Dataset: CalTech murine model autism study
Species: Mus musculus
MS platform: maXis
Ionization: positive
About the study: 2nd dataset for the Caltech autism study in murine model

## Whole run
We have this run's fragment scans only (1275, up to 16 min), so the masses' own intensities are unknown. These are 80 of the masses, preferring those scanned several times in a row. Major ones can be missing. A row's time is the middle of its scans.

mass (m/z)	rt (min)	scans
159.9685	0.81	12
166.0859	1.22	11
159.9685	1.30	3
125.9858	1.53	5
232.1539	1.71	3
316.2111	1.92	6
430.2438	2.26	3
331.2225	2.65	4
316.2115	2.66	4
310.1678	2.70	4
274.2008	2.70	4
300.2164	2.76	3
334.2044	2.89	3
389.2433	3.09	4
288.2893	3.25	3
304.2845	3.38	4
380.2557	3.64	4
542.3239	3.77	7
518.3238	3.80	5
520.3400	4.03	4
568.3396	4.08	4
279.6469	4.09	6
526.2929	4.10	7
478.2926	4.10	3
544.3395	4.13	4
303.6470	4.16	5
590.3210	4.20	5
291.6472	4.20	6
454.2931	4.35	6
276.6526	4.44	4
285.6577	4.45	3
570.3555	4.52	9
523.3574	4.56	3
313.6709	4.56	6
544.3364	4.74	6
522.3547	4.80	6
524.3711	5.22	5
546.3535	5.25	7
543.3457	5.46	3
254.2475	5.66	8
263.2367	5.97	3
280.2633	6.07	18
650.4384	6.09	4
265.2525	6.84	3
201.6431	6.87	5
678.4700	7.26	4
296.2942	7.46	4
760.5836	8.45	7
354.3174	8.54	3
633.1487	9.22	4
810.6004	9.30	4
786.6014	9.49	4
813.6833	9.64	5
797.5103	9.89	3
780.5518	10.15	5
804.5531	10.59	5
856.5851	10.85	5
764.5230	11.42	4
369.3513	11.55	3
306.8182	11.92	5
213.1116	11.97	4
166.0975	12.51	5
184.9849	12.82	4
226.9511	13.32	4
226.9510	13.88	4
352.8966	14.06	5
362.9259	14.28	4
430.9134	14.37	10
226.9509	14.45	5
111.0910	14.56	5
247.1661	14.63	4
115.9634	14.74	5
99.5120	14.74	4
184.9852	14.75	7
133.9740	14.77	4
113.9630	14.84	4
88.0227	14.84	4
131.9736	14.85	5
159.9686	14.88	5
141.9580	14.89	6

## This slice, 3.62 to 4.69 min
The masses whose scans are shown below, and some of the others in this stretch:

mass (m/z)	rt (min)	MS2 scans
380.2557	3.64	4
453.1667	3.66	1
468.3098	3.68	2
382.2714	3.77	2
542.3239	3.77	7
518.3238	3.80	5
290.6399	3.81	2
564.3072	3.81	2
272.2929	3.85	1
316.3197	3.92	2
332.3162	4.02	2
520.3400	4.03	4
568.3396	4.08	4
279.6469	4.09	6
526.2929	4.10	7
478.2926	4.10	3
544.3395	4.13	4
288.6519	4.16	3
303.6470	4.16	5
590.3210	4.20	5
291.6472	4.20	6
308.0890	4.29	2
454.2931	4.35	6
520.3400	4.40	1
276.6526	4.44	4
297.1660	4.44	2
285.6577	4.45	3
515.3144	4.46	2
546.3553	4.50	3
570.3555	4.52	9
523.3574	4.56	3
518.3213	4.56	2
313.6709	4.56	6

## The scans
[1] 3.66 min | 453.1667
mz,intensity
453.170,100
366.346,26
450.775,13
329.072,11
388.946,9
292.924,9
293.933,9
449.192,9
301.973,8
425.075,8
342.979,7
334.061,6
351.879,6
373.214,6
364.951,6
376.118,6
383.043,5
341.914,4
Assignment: Best ion formula, uncertain: C24H30KO6+. Another ion of the same compound would help confirm this.

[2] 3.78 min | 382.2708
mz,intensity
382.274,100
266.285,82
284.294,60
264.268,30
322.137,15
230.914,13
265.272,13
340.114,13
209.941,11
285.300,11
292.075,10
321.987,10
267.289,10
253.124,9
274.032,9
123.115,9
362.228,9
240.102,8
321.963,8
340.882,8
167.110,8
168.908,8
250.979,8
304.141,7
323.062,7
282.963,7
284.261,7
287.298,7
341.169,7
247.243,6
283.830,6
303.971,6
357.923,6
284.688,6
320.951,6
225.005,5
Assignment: Mass differences fit H3PO4 to 284.294. Best ion formula, uncertain: C18H41NO5P+.

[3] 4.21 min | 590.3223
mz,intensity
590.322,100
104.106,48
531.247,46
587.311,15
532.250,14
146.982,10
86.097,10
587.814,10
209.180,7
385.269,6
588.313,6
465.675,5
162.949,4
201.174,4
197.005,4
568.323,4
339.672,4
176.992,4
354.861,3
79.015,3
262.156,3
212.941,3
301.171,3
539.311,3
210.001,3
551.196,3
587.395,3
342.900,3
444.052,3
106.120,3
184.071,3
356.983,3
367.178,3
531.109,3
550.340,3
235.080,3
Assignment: Mass differences fit C3H9N to 531.247. Fragment formulas: 531.247 C27H41NaO7P+, 104.106 C5H14NO+. Probably LPC 22:6, C30H50NO7P, as [M+Na]+. Estimated probability 0.78.

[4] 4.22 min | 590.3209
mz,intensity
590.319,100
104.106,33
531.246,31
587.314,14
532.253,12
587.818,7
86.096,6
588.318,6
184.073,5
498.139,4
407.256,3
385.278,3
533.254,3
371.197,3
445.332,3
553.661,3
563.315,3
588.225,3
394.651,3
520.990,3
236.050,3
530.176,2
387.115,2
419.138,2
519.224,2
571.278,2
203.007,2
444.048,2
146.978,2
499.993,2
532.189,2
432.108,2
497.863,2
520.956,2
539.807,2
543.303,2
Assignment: Mass differences fit C3H9N to 531.246. Assigned product ions: 531.246 C27H41NaO7P+, 104.106 C5H14NO+. Probably LPC 22:6, C30H50NO7P, as [M+Na]+. Estimated probability 0.79.

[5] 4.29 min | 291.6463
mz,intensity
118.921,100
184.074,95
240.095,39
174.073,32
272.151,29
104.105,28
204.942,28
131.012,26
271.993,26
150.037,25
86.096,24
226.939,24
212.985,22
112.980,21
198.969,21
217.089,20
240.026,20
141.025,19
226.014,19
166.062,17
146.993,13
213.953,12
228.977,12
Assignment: No confident match or formula.

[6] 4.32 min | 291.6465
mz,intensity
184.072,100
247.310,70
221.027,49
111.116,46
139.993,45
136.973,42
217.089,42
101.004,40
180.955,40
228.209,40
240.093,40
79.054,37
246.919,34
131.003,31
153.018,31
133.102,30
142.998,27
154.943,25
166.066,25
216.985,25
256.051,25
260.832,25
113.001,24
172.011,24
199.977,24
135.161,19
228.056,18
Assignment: Not annotated.

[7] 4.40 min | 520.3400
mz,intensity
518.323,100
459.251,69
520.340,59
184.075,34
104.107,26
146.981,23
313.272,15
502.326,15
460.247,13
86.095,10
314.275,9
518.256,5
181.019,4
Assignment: Mass differences fit H2O to 502.326. Fragment formulas: 313.272 C19H37O3+, 184.075 C12H10NO+, 104.107 C5H14NO+. The ion is C26H51NO7P+.

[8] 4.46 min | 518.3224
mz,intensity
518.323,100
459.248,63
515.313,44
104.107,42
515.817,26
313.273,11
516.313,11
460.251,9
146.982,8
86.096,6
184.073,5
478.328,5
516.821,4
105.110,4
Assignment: Mass differences fit C3H9N to 459.248. Fragment formulas: 459.248 C21H41NaO7P+, 313.273 C19H37O3+, 146.982 C2H5NaO4P+, 104.107 C5H14NO+. Probably LPC 16:0, C24H50NO7P, as [M+Na]+. Estimated probability 0.89.

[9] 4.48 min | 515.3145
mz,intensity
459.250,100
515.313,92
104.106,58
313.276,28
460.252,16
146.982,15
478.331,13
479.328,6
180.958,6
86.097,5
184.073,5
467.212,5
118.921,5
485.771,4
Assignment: Mass differences fit C4H8 to 459.250. Best ion formula, uncertain: C26H47N2O6S+. Another ion of the same compound would help confirm this. Estimated probability 0.70.

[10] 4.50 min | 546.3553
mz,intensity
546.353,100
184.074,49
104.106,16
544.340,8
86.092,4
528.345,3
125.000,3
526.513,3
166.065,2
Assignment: A weak lead: LPC 20:3, C28H52NO7P, [M+H]+. A better scan would help confirm this. Estimated probability 0.54.

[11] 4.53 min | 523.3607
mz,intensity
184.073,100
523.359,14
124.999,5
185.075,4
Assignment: The ion is C26H53NO7P+. The selected precursor is its M+1 isotope peak. Estimated probability 0.97.

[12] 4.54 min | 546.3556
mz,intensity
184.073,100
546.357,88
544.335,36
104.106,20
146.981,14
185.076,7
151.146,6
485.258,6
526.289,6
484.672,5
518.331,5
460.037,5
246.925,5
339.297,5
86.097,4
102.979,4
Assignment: Peaks explained: 184.073 C5H15NO4P+, 104.106 C5H14NO+. Likely formula C28H52NO7P ([M+H]+, ion C28H53NO7P+). Estimated probability 0.89. Class: Glycerophospholipids.

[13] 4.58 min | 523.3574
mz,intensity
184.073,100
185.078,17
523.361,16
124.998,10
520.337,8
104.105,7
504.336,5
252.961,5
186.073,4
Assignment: The ion is C26H53NO7P+. The selected precursor is its M+1 isotope peak. Estimated probability 0.94.

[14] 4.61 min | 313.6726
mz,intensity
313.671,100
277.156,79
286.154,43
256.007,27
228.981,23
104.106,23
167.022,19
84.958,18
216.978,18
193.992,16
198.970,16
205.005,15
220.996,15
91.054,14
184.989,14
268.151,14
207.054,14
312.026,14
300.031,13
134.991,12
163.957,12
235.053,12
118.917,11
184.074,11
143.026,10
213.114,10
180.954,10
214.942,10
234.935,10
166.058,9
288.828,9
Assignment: Not annotated.

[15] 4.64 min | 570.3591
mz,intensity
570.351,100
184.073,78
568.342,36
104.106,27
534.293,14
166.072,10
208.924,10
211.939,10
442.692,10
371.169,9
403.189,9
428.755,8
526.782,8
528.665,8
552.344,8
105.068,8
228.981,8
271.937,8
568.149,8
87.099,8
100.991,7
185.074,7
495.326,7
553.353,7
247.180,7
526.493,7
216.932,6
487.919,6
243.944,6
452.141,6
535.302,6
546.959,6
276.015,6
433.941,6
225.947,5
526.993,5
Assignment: Mass differences fit H2O to 552.344. The ion is C30H53NO7P+. A better scan would help confirm this.

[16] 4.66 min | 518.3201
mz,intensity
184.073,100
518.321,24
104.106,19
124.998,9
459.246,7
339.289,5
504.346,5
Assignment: Likely formula C26H48NO7P ([M+H]+, ion C26H49NO7P+). Estimated probability 0.86.

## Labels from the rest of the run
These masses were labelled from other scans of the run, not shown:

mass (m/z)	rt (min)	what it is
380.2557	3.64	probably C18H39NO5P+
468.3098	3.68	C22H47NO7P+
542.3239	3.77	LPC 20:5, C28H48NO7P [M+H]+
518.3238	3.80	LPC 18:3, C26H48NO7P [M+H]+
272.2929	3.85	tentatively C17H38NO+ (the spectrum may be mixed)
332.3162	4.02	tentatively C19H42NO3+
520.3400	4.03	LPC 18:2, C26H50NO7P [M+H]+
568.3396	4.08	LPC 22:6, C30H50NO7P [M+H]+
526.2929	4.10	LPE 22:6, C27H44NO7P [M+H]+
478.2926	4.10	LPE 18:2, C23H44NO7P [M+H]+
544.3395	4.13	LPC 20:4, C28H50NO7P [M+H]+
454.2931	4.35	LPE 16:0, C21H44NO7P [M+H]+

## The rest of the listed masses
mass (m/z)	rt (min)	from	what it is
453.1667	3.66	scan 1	tentatively C24H30KO6+
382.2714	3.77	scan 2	tentatively C18H41NO5P+
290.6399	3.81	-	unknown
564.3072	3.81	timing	probably [M+Na]+ of the molecule that gives 542.3239 (LPC 20:5)
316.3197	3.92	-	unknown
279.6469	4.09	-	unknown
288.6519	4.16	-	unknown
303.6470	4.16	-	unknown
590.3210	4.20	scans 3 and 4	likely LPC 22:6, C30H50NO7P [M+Na]+
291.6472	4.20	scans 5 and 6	unknown
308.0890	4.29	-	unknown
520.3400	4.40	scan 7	probably C26H51NO7P+
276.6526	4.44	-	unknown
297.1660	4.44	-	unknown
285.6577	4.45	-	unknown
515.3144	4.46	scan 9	tentatively C26H47N2O6S+
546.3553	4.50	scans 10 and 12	tentatively LPC 20:3, C28H52NO7P [M+H]+
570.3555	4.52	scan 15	probably C30H53NO7P+
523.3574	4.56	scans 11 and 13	perhaps an isotope peak of C26H53NO7P+
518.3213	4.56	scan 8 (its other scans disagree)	likely LPC 16:0, C24H50NO7P [M+Na]+
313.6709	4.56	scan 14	unknown

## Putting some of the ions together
- At 3.77 min, 2 masses probably come from one molecule, LPC 20:5 (C28H48NO7P): 542.3239 [M+H]+ and 564.3072 [M+Na]+.